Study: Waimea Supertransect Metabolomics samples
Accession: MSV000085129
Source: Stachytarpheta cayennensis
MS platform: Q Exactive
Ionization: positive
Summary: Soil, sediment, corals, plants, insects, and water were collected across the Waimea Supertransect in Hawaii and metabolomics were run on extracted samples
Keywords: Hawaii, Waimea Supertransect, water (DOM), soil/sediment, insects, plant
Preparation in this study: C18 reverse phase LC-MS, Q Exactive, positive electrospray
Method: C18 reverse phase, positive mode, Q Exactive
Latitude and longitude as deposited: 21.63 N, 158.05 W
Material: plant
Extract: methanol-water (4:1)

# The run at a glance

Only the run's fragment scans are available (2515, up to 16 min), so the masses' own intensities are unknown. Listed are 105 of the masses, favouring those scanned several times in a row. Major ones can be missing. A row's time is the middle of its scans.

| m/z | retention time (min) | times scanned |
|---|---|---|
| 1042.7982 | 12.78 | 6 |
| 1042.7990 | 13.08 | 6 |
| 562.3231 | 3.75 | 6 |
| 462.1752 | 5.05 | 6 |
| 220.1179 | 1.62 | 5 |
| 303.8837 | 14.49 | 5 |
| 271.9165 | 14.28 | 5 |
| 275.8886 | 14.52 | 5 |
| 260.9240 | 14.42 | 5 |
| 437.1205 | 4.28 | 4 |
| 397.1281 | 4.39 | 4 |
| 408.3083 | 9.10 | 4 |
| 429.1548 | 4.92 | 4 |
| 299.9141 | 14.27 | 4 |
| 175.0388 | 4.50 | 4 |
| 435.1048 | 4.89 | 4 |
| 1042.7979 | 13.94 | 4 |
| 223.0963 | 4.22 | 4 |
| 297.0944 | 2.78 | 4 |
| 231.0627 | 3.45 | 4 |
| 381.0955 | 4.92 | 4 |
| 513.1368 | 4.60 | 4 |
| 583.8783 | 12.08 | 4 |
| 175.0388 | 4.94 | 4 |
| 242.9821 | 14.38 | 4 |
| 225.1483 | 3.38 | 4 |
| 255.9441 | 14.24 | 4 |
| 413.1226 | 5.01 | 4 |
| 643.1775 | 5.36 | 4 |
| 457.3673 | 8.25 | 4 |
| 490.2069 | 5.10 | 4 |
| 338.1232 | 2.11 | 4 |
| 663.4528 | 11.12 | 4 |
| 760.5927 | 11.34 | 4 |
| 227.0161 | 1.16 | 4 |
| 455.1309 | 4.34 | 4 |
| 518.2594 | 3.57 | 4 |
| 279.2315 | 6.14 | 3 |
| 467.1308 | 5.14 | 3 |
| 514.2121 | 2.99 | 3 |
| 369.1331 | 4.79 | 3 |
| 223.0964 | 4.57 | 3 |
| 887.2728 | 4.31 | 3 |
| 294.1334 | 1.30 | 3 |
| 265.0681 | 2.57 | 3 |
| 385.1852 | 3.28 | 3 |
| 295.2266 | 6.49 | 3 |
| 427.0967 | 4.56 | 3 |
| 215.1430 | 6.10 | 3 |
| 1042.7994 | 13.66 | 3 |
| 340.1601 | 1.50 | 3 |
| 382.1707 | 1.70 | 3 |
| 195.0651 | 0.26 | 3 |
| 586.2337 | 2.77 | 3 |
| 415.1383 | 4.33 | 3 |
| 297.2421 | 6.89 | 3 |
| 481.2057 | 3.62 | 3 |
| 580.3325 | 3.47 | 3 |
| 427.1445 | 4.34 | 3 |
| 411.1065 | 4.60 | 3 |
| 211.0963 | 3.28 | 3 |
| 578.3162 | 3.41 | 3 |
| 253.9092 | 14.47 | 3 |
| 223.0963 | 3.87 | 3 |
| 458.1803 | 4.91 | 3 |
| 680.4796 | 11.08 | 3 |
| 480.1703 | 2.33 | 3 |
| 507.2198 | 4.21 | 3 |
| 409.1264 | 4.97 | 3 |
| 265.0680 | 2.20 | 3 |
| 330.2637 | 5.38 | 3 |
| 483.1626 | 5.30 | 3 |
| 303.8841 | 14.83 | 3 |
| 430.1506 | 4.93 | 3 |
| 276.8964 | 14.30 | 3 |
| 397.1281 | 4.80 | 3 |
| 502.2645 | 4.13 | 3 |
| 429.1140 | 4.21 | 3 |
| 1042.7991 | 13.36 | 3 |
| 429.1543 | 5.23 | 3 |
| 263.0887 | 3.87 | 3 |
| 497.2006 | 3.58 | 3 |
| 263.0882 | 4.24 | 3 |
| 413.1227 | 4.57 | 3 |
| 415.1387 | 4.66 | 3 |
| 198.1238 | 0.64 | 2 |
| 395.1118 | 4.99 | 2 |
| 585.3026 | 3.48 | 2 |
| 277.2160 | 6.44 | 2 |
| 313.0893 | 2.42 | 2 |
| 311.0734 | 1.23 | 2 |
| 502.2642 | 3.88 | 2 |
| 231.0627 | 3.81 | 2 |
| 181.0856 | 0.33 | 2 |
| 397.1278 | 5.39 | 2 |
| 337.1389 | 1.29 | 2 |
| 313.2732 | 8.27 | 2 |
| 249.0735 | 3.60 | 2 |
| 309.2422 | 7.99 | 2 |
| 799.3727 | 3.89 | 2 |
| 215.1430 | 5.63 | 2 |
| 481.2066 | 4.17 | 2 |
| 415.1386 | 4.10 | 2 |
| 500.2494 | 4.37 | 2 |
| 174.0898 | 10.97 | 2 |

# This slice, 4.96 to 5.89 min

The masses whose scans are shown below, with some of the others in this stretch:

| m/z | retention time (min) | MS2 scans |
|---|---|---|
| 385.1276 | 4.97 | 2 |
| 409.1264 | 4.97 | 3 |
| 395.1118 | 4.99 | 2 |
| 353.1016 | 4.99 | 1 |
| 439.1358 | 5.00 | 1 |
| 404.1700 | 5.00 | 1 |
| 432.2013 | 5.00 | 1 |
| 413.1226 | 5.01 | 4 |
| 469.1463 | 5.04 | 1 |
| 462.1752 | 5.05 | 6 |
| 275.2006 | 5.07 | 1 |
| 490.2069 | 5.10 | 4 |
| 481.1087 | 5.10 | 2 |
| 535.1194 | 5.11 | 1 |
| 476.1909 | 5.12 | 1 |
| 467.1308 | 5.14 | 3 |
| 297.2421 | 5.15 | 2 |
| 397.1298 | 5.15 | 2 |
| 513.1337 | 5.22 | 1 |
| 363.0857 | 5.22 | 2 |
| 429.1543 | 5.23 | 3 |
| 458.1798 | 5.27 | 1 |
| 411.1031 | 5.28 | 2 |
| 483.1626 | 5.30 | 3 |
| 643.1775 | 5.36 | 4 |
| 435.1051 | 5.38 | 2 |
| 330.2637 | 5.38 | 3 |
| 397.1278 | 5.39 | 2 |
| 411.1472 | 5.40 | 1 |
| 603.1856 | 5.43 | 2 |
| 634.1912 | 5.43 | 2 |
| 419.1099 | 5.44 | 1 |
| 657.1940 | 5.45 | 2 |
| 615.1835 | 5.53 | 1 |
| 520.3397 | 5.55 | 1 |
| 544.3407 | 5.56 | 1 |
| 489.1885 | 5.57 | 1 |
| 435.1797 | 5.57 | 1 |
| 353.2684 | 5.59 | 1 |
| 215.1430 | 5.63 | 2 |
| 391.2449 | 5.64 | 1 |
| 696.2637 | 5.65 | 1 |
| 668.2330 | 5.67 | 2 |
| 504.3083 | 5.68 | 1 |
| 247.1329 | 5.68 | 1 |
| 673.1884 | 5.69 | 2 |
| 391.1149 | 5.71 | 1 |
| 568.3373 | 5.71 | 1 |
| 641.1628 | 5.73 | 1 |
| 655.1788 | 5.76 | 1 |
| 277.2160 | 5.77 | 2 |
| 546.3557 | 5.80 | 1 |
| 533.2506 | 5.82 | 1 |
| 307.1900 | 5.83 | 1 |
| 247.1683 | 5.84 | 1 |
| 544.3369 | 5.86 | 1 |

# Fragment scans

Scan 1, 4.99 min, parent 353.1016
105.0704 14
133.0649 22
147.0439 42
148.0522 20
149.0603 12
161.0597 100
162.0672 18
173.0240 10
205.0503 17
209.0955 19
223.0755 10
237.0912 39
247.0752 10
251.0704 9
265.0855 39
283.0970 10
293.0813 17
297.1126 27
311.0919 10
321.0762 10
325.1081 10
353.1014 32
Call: The ion is C20H17O6+.
Assigned peaks: 105.0704 C8H9+ | 133.0649 C9H9O+ | 147.0439 C9H7O2+ | 148.0522 C9H8O2+• | 149.0603 C9H9O2+ | 161.0597 C10H9O2+ (loss of C10H8O4) | 162.0672 C10H10O2+• | 205.0503 C11H9O4+ (loss of C9H8O2) | 209.0955 C15H13O+ (loss of C5H4O5) | 223.0755 C15H11O2+ (loss of C5H6O4) | 237.0912 C16H13O2+ (loss of C4H4O4) | 247.0752 C17H11O2+ (loss of C3H6O4) | 251.0704 C16H11O3+ (loss of C4H6O3) | 265.0855 C17H13O3+ (loss of C3H4O3) | 283.0970 C17H15O4+ (loss of C3H2O2) | 293.0813 C18H13O4+ (loss of C2H4O2) | 297.1126 C18H17O4+ (loss of C2O2) | 311.0919 C18H15O5+ (loss of C2H2O) | 321.0762 C19H13O5+ (loss of CH4O) | 325.1081 C19H17O5+ (loss of CO) | 353.1014 C20H17O6+ precursor

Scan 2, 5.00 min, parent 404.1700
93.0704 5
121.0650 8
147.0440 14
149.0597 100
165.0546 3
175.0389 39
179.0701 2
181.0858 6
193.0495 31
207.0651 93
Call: The ion is C21H26NO7+.
Assigned peaks: 93.0704 C7H9+ | 121.0650 C8H9O+ | 147.0440 C9H7O2+ | 149.0597 C9H9O2+ | 175.0389 C10H7O3+ | 181.0858 C10H13O3+ | 193.0495 C10H9O4+ | 207.0651 C11H11O4+ (loss of C10H15NO3)

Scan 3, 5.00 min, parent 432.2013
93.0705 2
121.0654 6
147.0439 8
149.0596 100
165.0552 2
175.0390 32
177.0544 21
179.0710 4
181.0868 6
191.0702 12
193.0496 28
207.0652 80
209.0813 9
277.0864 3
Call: The ion is C23H30NO7+.
Assigned peaks: 121.0654 C8H9O+ | 147.0439 C9H7O2+ | 149.0596 C9H9O2+ | 175.0390 C10H7O3+ | 177.0544 C10H9O3+ | 179.0710 C10H11O3+ | 181.0868 C10H13O3+ | 191.0702 C11H11O3+ | 193.0496 C10H9O4+ | 207.0652 C11H11O4+ | 209.0813 C11H13O4+

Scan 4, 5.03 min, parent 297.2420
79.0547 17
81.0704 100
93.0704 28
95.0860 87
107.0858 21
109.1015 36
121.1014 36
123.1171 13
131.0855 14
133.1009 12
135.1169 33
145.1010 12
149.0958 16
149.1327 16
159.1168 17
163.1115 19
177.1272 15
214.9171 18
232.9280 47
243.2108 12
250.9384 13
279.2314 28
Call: The ion is C18H33O3+.
Assigned peaks: 79.0547 C6H7+ | 81.0704 C6H9+ | 93.0704 C7H9+ | 95.0860 C7H11+ | 107.0858 C8H11+ (loss of C10H22O3) | 109.1015 C8H13+ (loss of C10H20O3) | 121.1014 C9H13+ (loss of C9H20O3) | 123.1171 C9H15+ (loss of C9H18O3) | 131.0855 C10H11+ | 133.1009 C10H13+ | 135.1169 C10H15+ (loss of C8H18O3) | 145.1010 C11H13+ | 149.0958 C10H13O+ | 149.1327 C11H17+ (loss of C7H16O3) | 159.1168 C12H15+ | 163.1115 C11H15O+ | 243.2108 C18H27+ (loss of 3 H2O) | 279.2314 C18H31O2+ (loss of H2O)

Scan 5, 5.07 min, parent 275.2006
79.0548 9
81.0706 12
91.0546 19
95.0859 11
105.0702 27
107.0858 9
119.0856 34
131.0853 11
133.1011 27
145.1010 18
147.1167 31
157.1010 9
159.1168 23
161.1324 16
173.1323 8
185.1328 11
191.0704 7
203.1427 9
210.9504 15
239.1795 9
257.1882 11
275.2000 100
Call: The ion is C18H27O2+. Likely class: Fatty Acyls.
Assigned peaks: 79.0548 C6H7+ (loss of C12H20O2) | 81.0706 C6H9+ (loss of C12H18O2) | 91.0546 C7H7+ (loss of C11H20O2) | 95.0859 C7H11+ (loss of C11H16O2) | 105.0702 C8H9+ (loss of C10H18O2) | 107.0858 C8H11+ (loss of C10H16O2) | 119.0856 C9H11+ (loss of C9H16O2) | 131.0853 C10H11+ (loss of C8H16O2) | 133.1011 C10H13+ (loss of C8H14O2) | 145.1010 C11H13+ (loss of C7H14O2) | 147.1167 C11H15+ (loss of C7H12O2) | 157.1010 C12H13+ (loss of C6H14O2) | 159.1168 C12H15+ (loss of C6H12O2) | 161.1324 C12H17+ (loss of C6H10O2) | 173.1323 C13H17+ (loss of C5H10O2) | 185.1328 C14H17+ (loss of C4H10O2) | 203.1427 C14H19O+ (loss of C4H8O) | 239.1795 C18H23+ (loss of 2 H2O) | 275.2000 C18H27O2+ precursor

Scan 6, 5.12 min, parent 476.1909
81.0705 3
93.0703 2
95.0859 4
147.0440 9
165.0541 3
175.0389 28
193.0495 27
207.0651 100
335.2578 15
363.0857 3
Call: Tentative composition C24H30NO9+. This ion alone may not settle the call.
Assigned peaks: 147.0440 C9H7O2+ | 175.0389 C10H7O3+ | 193.0495 C10H9O4+ | 207.0651 C11H11O4+

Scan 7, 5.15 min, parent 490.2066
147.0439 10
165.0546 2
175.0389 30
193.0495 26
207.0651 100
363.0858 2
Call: Tentative composition C25H32NO9+.
Assigned peaks: 147.0439 C9H7O2+ | 175.0389 C10H7O3+ | 193.0495 C10H9O4+ | 207.0651 C11H11O4+

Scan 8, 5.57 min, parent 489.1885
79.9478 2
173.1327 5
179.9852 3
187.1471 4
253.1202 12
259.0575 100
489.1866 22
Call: Ion C27H30NaO7+, likely [M+Na]+ of C27H30O7; structure open.
Assigned peaks: 173.1327 C13H17+ | 253.1202 C15H18NaO2+ | 259.0575 C12H12NaO5+ | 489.1866 C27H30NaO7+ precursor

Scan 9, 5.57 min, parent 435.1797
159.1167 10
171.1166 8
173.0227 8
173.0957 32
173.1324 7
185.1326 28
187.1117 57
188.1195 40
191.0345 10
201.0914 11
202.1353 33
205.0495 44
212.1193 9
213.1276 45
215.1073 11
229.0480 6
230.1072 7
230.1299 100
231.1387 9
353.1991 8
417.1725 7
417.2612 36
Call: The ion is C26H27O6+.
Assigned peaks: 159.1167 C12H15+ | 171.1166 C13H15+ | 173.0957 C12H13O+ | 173.1324 C13H17+ | 185.1326 C14H17+ | 187.1117 C13H15O+ | 188.1195 C13H16O+• | 191.0345 C10H7O4+ | 201.0914 C13H13O2+ | 202.1353 C14H18O+• | 205.0495 C11H9O4+ | 213.1276 C15H17O+ | 215.1073 C14H15O2+ | 230.1299 C15H18O2+• | 231.1387 C15H19O2+

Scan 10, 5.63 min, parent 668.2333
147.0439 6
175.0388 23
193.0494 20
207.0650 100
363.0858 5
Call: Tentative composition C34H38NO13+.
Assigned peaks: 147.0439 C9H7O2+ | 175.0388 C10H7O3+ | 193.0494 C10H9O4+ | 207.0650 C11H11O4+ | 363.0858 C21H15O6+

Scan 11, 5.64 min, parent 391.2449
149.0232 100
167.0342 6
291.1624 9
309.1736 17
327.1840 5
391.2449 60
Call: Tentative composition C21H36NaO5+.
Ranked candidates for C21H36O5 [M+Na]+: 13% CCCCCCCc1ccc(OCCOCCOCCOCCO)cc1 (in silico) | 87% other
Assigned peaks: 149.0232 C8H5O3+ | 167.0342 C8H7O4+ | 391.2449 C21H36NaO5+ precursor

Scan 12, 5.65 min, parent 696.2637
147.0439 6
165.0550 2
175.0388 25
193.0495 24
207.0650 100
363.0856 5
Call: Not annotated.

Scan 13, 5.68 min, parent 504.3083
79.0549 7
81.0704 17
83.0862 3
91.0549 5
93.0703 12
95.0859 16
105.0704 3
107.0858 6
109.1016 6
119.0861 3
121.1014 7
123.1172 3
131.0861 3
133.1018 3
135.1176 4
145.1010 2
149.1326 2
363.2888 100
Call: Level 3: LPE 20:3 | C25H46NO7P | [M+H]+.
Assigned peaks: 79.0549 C6H7+ | 81.0704 C6H9+ | 91.0549 C7H7+ | 93.0703 C7H9+ | 95.0859 C7H11+ | 107.0858 C8H11+ | 109.1016 C8H13+ | 121.1014 C9H13+ | 363.2888 C23H39O3+ (loss of C2H8NO4P)

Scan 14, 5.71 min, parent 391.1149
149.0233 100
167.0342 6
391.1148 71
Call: Tentative composition C21H20NaO6+. A better scan would help confirm this.
Assigned peaks: 149.0233 C8H5O3+ | 167.0342 C8H7O4+ | 391.1148 C21H20NaO6+ precursor

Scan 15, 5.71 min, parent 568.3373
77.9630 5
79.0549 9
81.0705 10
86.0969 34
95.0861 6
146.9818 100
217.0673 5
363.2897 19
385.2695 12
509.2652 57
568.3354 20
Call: Lipid LPC 20:3 (C28H52NO7P, [M+Na]+); chains and positions are not fixed.
Assigned peaks: 79.0549 C6H7+ | 81.0705 C6H9+ | 86.0969 C5H12N+ | 95.0861 C7H11+ | 146.9818 C2H5NaO4P+ | 363.2897 C23H39O3+ | 509.2652 C25H43NaO7P+ (loss of C3H9N) | 568.3354 C28H52NNaO7P+ precursor

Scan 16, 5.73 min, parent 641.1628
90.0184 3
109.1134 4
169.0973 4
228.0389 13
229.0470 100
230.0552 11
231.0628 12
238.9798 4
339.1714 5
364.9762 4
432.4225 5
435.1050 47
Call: Tentative composition C33H30NaO12+. This ion alone may not settle the call.
Assigned peaks: 228.0389 C11H9NaO4+• | 229.0470 C11H10NaO4+ | 230.0552 C11H11NaO4+• | 231.0628 C11H12NaO4+ | 238.9798 C7H4NaO8+ | 339.1714 C23H24NaO+ | 435.1050 C22H20NaO8+

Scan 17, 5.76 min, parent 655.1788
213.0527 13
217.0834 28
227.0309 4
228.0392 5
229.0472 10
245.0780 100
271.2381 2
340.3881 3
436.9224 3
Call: Tentative composition C34H32NaO12+. This ion alone may not settle the call.
Assigned peaks: 213.0527 C11H10NaO3+ | 217.0834 C11H14NaO3+ | 229.0472 C11H10NaO4+ | 245.0780 C12H14NaO4+

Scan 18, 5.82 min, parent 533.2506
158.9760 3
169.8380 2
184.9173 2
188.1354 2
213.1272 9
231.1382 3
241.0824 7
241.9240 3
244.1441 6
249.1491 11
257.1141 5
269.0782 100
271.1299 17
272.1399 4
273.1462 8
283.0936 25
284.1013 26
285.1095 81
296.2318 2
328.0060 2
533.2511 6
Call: Unassigned.

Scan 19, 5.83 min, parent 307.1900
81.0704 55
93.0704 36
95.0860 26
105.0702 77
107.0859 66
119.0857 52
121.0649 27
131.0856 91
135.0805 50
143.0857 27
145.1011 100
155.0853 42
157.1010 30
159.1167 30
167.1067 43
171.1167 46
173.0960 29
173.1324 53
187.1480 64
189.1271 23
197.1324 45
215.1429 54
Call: Ion C18H27O4+, likely [M+H]+ of C18H26O4; structure open.
Assigned peaks: 81.0704 C6H9+ | 93.0704 C7H9+ | 95.0860 C7H11+ | 105.0702 C8H9+ | 107.0859 C8H11+ | 119.0857 C9H11+ (loss of C9H16O4) | 121.0649 C8H9O+ (loss of C10H18O3) | 131.0856 C10H11+ (loss of C8H16O4) | 135.0805 C9H11O+ (loss of C9H16O3) | 143.0857 C11H11+ (loss of C7H16O4) | 145.1011 C11H13+ (loss of C7H14O4) | 155.0853 C12H11+ | 157.1010 C12H13+ (loss of C6H14O4) | 159.1167 C12H15+ (loss of C6H12O4) | 167.1067 C10H15O2+ (loss of C8H12O2) | 171.1167 C13H15+ (loss of C5H12O4) | 173.0960 C12H13O+ (loss of C6H14O3) | 173.1324 C13H17+ (loss of C5H10O4) | 187.1480 C14H19+ (loss of C4H8O4) | 189.1271 C13H17O+ (loss of C5H10O3) | 197.1324 C15H17+ | 215.1429 C15H19O+ (loss of C3H8O3)

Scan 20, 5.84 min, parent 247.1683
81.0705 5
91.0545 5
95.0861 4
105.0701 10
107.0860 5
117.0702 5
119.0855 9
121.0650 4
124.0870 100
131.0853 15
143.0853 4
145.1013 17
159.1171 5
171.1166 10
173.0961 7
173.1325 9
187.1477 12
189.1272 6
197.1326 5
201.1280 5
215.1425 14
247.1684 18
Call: Tentative composition C16H23O2+.

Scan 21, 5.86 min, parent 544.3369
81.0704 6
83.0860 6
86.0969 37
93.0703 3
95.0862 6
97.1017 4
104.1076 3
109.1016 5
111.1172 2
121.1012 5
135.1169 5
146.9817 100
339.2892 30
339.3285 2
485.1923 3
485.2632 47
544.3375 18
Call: Likely the lipid LPC 18:1 (C26H52NO7P, [M+Na]+).
Assigned peaks: 81.0704 C6H9+ | 83.0860 C6H11+ | 86.0969 C5H12N+ | 95.0862 C7H11+ | 109.1016 C8H13+ | 121.1012 C9H13+ | 135.1169 C10H15+ | 146.9817 C2H5NaO4P+ | 339.2892 C21H39O3+ | 485.2632 C23H43NaO7P+ (loss of C3H9N) | 544.3375 C26H52NNaO7P+ precursor

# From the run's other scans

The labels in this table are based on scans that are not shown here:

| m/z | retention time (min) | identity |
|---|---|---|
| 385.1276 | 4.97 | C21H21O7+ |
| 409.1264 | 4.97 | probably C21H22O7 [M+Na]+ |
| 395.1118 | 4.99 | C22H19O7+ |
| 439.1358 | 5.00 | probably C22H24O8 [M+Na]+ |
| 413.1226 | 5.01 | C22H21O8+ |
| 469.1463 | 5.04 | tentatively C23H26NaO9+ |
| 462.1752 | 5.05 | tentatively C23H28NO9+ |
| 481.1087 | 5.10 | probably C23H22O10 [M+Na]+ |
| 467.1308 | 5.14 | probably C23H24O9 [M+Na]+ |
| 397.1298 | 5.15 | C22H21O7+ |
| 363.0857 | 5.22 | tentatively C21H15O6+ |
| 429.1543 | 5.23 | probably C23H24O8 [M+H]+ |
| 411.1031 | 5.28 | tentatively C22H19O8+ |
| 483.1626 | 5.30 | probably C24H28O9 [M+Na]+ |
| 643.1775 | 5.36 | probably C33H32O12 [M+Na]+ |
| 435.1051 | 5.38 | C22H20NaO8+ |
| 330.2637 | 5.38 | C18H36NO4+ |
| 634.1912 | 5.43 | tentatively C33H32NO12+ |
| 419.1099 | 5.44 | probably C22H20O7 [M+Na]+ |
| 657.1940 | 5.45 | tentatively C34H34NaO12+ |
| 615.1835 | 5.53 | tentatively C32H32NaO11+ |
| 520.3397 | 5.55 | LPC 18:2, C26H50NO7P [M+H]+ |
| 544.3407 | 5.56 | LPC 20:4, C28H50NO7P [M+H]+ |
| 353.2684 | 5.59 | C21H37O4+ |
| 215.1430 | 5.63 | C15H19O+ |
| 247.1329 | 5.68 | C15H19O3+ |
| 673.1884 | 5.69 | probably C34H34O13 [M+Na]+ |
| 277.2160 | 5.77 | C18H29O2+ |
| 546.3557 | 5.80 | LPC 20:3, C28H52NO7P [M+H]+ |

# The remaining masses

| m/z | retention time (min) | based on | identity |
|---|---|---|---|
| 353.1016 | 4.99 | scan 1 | C20H17O6+ |
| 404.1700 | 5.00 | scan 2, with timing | probably [M+NH4]+ of the molecule that gives 409.1264 (C21H22O7) |
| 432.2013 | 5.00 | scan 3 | C23H30NO7+ |
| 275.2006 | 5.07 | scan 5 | C18H27O2+ |
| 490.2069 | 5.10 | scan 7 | tentatively C25H32NO9+ |
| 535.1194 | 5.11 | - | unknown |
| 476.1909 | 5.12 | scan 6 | tentatively C24H30NO9+ |
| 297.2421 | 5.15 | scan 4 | C18H33O3+ |
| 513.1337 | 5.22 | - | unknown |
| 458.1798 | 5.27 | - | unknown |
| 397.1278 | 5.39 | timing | probably [M+H]+ of the molecule that gives 419.1099 (C22H20O7) |
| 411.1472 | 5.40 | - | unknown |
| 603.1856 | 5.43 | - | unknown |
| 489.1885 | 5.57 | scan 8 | probably C27H30O7 [M+Na]+ |
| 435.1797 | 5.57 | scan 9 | C26H27O6+ |
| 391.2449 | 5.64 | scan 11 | tentatively C21H36NaO5+ |
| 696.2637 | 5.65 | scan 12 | unknown |
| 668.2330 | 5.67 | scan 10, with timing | probably [M+NH4]+ of the molecule that gives 673.1884 (C34H34O13) |
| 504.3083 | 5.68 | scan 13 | LPE 20:3, C25H46NO7P [M+H]+ |
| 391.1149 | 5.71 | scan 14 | tentatively C21H20NaO6+ |
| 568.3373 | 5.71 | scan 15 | LPC 20:3, C28H52NO7P [M+Na]+ |
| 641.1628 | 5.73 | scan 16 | tentatively C33H30NaO12+ |
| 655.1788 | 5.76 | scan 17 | tentatively C34H32NaO12+ |
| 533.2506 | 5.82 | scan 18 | unknown |
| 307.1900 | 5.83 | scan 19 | probably C18H26O4 [M+H]+ |
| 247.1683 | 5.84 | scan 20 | tentatively C16H23O2+ |
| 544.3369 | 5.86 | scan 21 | likely LPC 18:1, C26H52NO7P [M+Na]+ |

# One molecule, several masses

- At 4.97 min, 2 masses probably come from one molecule, C21H22O7: 409.1264 [M+Na]+ and 404.1700 [M+NH4]+.
- At 5.44 min, 2 masses probably come from one molecule, C22H20O7: 419.1099 [M+Na]+ and 397.1278 [M+H]+.
- At 5.69 min, 2 masses probably come from one molecule, C34H34O13: 673.1884 [M+Na]+ and 668.2330 [M+NH4]+.